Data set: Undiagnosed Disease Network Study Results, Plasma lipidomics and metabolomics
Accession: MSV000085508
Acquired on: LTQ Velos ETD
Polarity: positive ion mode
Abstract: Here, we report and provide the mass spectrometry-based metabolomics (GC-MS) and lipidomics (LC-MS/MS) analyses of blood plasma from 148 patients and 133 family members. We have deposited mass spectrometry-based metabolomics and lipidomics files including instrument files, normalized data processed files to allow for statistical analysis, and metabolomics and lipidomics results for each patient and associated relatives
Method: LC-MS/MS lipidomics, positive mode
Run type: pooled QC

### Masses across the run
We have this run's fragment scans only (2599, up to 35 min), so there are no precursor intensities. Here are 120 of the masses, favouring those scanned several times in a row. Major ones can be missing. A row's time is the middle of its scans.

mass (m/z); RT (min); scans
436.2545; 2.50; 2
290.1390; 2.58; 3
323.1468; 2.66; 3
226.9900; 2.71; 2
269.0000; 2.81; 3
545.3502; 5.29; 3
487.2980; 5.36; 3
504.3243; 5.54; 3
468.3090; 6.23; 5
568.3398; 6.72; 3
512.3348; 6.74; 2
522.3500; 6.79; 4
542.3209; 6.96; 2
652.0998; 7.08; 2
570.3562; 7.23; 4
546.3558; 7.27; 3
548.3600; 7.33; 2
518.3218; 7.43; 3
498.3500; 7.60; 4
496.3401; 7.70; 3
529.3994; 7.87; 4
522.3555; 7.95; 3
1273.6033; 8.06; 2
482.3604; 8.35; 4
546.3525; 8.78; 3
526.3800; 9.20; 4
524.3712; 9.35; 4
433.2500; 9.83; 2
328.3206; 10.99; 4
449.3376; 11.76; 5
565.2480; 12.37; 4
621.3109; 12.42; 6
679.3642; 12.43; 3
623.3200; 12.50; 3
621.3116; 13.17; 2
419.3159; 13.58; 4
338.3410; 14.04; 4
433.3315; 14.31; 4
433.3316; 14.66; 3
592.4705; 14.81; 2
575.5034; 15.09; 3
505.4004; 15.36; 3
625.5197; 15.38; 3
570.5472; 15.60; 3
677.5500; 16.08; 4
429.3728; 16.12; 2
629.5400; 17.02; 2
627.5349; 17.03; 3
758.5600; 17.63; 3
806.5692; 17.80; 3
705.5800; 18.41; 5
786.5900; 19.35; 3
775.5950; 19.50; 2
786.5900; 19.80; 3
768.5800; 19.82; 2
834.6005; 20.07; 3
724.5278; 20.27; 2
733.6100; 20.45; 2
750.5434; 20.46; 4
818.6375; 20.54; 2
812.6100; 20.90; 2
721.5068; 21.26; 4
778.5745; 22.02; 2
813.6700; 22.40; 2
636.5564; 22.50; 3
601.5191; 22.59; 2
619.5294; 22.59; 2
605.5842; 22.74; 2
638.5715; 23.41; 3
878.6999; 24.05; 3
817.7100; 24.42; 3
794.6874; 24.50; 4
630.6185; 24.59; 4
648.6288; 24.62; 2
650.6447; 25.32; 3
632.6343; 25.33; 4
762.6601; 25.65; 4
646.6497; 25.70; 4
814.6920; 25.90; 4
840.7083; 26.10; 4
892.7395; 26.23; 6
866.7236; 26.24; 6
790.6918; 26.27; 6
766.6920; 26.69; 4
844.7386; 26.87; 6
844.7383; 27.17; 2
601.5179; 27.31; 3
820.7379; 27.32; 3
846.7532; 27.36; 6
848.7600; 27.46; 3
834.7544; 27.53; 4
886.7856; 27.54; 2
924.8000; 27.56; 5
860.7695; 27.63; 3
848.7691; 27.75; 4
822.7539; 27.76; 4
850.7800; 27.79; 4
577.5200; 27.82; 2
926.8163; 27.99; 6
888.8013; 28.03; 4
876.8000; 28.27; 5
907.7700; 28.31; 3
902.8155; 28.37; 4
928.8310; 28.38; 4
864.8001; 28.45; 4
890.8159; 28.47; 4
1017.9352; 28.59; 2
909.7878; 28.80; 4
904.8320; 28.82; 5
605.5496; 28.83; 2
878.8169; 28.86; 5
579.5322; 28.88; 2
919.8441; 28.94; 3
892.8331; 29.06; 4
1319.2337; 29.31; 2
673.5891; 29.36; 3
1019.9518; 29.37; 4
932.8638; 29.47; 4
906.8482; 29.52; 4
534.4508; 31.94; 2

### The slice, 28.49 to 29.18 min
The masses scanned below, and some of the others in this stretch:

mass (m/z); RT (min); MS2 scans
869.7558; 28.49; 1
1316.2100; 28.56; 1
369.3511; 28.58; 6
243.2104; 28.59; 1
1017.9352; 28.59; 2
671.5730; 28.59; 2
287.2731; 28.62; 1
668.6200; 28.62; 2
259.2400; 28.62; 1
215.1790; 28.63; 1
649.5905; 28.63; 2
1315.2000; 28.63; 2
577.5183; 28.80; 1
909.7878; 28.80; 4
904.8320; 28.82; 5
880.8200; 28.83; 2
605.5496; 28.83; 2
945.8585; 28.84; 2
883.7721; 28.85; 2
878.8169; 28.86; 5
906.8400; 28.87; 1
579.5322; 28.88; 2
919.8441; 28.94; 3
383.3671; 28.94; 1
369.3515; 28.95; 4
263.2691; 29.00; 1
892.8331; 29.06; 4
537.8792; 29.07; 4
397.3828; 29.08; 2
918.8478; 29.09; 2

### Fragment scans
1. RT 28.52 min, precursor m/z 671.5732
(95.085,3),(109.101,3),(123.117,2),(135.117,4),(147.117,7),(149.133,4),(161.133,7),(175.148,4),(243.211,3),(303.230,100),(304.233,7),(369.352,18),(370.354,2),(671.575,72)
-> Tentatively the lipid CE 18:2 (C45H76O2, [M+Na]+). Confidence 0.57.
Peak formulas, by exact mass: 671.575: precursor; 369.352: C27H45+; 303.230: C18H32NaO2+; 161.133: C12H17+; 149.133: C11H17+; 147.117: C11H15+; 135.117: C10H15+

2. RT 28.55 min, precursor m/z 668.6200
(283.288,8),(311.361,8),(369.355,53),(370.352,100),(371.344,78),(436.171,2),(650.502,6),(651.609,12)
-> Best ion formula, uncertain: C41H82NO5+. A better scan would help confirm this.

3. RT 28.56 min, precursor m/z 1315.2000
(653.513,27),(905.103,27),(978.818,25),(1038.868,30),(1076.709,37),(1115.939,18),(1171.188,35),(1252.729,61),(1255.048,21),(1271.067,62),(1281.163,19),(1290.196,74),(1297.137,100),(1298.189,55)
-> Ion formula C90H156NO4+; adduct and structure open. Another ion of the same compound would help confirm this.

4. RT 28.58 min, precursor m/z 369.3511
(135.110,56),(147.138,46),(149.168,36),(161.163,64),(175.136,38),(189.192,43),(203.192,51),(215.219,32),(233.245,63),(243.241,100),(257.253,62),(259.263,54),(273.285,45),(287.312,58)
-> Ion formula C27H45+; adduct and structure open. A better scan would help confirm this. Much of the strong signal is not assigned to this ion.

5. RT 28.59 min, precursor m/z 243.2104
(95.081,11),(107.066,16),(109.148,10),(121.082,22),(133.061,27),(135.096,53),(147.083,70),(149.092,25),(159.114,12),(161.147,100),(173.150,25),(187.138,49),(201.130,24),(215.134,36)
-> Ion formula C18H27+; adduct and structure open. A better scan would help confirm this. Much of the strong signal is not assigned to this ion.

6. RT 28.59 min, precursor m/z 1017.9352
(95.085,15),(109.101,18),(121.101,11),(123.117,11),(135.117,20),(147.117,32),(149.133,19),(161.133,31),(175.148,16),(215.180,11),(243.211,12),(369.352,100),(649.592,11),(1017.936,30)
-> Fragments with one fitting formula: 161.133 C12H17+, 149.133 C11H17+, 147.117 C11H15+, 135.117 C10H15+, 123.117 C9H15+, 121.101 C9H13+, 109.101 C8H13+, 95.085 C7H11+. Formula: undetermined. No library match.

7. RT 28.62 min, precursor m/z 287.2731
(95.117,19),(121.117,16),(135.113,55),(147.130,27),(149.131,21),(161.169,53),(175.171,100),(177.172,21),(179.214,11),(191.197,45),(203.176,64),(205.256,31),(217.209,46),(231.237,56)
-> Ion formula C21H35+; adduct and structure open. A better scan would help confirm this. Much of the strong signal is not assigned to this ion.

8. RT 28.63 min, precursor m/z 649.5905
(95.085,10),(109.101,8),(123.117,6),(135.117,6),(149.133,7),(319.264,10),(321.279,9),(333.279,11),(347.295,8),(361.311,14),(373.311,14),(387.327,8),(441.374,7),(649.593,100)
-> Comes out with scan 1, and together they fit one molecule, C45H76O2, as [M+Na]+ there and [M+H]+ here. Tentatively the lipid CE 18:2 (C45H76O2, [M+H]+). Confidence 0.51.
Peak formulas, by exact mass: 649.593: precursor; 441.374: C30H49O2+; 387.327: C26H43O2+; 373.311: C25H41O2+; 361.311: C24H41O2+; 347.295: C23H39O2+; 333.279: C22H37O2+; 321.279: C21H37O2+; 319.264: C21H35O2+; 149.133: C11H17+; 135.117: C10H15+; 123.117: C9H15+; 109.101: C8H13+; 95.085: C7H11+

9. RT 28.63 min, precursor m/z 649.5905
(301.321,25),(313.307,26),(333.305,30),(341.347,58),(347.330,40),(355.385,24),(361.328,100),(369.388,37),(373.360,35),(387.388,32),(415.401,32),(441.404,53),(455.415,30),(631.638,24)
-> Appears at about the same time as scan 1, and together they fit one molecule, C45H76O2, as [M+Na]+ there and [M+H]+ here. The ion is then C45H77O2+.

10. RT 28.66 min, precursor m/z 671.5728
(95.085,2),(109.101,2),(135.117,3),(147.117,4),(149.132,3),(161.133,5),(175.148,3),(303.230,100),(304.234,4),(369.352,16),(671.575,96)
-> Tentatively the lipid CE 18:2 (C45H76O2, [M+Na]+). Confidence 0.58.
Peak formulas, by exact mass: 671.575: precursor; 369.352: C27H45+; 303.230: C18H32NaO2+; 161.133: C12H17+; 147.117: C11H15+

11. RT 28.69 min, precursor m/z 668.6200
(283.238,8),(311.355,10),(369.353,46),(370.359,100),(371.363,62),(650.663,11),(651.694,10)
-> Best ion formula, uncertain: C41H82NO5+. A better scan would help confirm this. Much of the strong signal is not assigned to this ion.

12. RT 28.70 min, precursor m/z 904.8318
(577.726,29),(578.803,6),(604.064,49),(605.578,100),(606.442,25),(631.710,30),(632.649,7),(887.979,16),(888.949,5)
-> Best ion formula, uncertain: C57H110NO6+.

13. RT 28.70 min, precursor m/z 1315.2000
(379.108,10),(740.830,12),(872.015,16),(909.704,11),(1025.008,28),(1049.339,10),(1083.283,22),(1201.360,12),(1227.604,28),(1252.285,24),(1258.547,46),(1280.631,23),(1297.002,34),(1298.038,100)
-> Ion formula C90H156NO4+; adduct and structure open. Another ion of the same compound would help confirm this.

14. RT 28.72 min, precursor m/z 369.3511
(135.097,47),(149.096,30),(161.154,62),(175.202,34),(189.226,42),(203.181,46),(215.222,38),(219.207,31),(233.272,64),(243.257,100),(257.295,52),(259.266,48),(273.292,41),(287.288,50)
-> Ion formula C27H45+; adduct and structure open. A better scan would help confirm this. Much of the strong signal is not assigned to this ion.

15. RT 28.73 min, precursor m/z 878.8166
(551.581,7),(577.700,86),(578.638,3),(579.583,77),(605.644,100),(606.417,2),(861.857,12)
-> Best ion formula, uncertain: C55H108NO6+.

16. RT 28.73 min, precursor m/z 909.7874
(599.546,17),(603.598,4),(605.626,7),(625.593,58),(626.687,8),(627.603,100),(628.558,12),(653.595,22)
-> Likely formula C57H106O6 ([M+Na]+, ion C57H106NaO6+). Confidence 0.89. Class: Glycerolipids. A better scan would help confirm this.
Peak formulas, by exact mass: 627.603: C41H80NaO2+; 625.593: C43H77O2+; 605.626: C41H81O2+

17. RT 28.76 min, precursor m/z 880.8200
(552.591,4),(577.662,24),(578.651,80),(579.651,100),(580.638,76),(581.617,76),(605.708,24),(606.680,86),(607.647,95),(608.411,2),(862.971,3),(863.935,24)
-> Best ion formula, uncertain: C55H108NO6+. What was isolated is the M+2 isotope of that ion.

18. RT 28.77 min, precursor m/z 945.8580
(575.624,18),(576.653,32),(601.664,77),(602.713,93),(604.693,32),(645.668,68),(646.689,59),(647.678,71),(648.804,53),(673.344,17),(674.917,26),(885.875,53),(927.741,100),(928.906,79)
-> Best ion formula, uncertain: C59H113N2O6+. Another ion of the same compound would help confirm this.

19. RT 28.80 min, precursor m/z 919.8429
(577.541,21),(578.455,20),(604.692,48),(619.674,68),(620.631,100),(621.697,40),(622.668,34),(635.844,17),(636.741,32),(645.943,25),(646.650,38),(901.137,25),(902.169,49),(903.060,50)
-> Best ion formula, uncertain: C57H111N2O6+. Another ion of the same compound would help confirm this.

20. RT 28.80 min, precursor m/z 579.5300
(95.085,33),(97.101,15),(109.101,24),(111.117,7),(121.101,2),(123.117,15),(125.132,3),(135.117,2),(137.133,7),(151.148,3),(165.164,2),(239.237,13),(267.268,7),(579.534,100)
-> Fragments with one fitting formula: 165.164 C12H21+, 151.148 C11H19+, 137.133 C10H17+, 135.117 C10H15+, 125.132 C9H17+, 123.117 C9H15+, 121.101 C9H13+, 111.117 C8H15+, 109.101 C8H13+, 97.101 C7H13+, 95.085 C7H11+. Formula: undetermined. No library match.

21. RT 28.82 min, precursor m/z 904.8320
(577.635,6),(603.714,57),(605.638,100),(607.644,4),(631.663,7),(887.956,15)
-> Comes out with scan 16, and together they fit one molecule, C57H106O6, as [M+Na]+ there and [M+NH4]+ here. The ion is then C57H110NO6+.

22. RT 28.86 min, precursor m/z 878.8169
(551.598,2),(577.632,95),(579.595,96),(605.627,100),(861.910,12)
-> Ion formula C55H108NO6+; adduct and structure open. A better scan would help confirm this.

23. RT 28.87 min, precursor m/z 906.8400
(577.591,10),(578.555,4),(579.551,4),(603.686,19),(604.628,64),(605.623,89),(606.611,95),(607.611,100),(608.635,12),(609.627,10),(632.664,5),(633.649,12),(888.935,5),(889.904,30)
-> Best ion formula, uncertain: C57H110NO6+. What was isolated is the M+2 isotope of that ion.

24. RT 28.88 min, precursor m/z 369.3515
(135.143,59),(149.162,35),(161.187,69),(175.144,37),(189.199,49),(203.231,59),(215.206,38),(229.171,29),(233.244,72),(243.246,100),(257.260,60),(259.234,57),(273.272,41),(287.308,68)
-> Ion formula C27H45+; adduct and structure open. A better scan would help confirm this. Much of the strong signal is not assigned to this ion.

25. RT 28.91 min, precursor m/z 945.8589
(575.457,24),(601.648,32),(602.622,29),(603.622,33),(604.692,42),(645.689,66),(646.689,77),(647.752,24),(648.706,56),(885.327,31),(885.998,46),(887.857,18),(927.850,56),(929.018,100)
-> Best ion formula, uncertain: C59H113N2O6+. Another ion of the same compound would help confirm this. Confidence 0.70.
Peak formulas, by exact mass: 927.850: C59H111N2O5+ (loss of H2O); 887.857: C57H111N2O4+ (loss of C2H2O2); 646.689: C44H88NO+; 645.689: C45H89O+; 603.622: C40H79N2O+; 602.622: C41H80NO+; 575.457: C35H61NO5+•

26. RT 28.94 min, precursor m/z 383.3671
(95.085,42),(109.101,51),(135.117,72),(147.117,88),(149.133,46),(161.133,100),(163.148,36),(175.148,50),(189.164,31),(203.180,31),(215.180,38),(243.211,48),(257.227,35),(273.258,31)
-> Ion formula C28H47+; adduct and structure open. Confidence 1.00. Class: Steroids and steroid derivatives.
Peak formulas, by exact mass: 273.258: C20H33+; 257.227: C19H29+; 243.211: C18H27+; 215.180: C16H23+; 203.180: C15H23+; 189.164: C14H21+; 175.148: C13H19+; 163.148: C12H19+; 161.133: C12H17+; 149.133: C11H17+; 147.117: C11H15+; 135.117: C10H15+; 109.101: C8H13+; 95.085: C7H11+

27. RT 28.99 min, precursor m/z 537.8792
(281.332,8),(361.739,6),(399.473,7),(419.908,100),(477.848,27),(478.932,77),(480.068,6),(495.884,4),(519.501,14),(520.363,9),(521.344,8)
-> Reads as inorganic or metal-containing ion. Confidence 0.65.

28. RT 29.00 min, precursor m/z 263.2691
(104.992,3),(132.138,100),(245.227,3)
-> Best ion formula, uncertain: C14H35N2O2+. Confidence 0.74.
Peak formulas, by exact mass: 132.138: C7H18NO+

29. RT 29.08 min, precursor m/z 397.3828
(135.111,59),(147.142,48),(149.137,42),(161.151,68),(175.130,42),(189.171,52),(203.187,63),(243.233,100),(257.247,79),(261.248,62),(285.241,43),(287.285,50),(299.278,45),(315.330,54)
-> Best ion formula, uncertain: C29H49+. A better scan would help confirm this. Much of the strong signal is not assigned to this ion.

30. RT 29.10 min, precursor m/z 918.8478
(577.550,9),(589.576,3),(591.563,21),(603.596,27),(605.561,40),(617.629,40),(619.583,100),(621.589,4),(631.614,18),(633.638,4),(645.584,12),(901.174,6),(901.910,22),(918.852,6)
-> Ion formula C58H112NO6+; adduct and structure open.

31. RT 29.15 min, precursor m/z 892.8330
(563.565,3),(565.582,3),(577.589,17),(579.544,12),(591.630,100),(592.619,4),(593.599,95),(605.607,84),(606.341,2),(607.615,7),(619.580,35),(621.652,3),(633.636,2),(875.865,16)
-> Best ion formula, uncertain: C56H110NO6+. A better scan would help confirm this.

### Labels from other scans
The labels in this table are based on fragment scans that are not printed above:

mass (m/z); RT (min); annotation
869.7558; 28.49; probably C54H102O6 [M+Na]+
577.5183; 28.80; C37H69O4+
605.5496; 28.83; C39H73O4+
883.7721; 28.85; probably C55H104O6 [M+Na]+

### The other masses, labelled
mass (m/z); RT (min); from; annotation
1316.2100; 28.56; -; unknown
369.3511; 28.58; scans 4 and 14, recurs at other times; probably C27H45+ (the spectrum may be mixed) (perhaps background, or a peak's tail)
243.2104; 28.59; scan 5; probably C18H27+ (the spectrum may be mixed)
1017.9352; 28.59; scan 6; unknown
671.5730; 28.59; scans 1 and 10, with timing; probably [M+Na]+ of the molecule that gives 649.5905 (tentatively CE 18:2)
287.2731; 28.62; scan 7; probably C21H35+ (the spectrum may be mixed)
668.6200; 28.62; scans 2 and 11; tentatively C41H82NO5+
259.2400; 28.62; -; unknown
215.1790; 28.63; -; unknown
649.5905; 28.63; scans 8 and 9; tentatively CE 18:2, C45H76O2 [M+H]+
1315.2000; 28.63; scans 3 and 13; probably C90H156NO4+
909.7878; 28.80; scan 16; probably C57H106O6 [M+Na]+
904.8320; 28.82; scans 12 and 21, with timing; probably [M+NH4]+ of the molecule that gives 909.7878 (C57H106O6)
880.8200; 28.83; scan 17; perhaps an isotope peak of C55H108NO6+
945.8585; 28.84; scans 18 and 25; tentatively C59H113N2O6+
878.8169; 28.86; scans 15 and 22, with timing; probably [M+NH4]+ of the molecule that gives 883.7721 (C55H104O6)
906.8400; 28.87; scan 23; perhaps an isotope peak of C57H110NO6+
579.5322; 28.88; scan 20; unknown
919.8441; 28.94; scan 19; tentatively C57H111N2O6+
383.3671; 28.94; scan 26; C28H47+
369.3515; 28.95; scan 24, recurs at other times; probably C27H45+ (the spectrum may be mixed) (perhaps background, or a peak's tail)
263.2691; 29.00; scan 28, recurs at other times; tentatively C14H35N2O2+ (perhaps background, or a peak's tail)
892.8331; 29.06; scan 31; tentatively C56H110NO6+
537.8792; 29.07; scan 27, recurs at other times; probably an inorganic or metal-containing ion (perhaps background, or a peak's tail)
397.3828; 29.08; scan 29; tentatively C29H49+ (the spectrum may be mixed)
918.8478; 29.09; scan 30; probably C58H112NO6+

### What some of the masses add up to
- At 28.63 min, 2 masses probably come from one molecule, tentatively CE 18:2 (C45H76O2): 649.5905 [M+H]+ and 671.5730 [M+Na]+.
- At 28.80 min, 2 masses probably come from one molecule, C57H106O6: 909.7878 [M+Na]+ and 904.8320 [M+NH4]+.
- At 28.85 min, 2 masses probably come from one molecule, C55H104O6: 883.7721 [M+Na]+ and 878.8169 [M+NH4]+.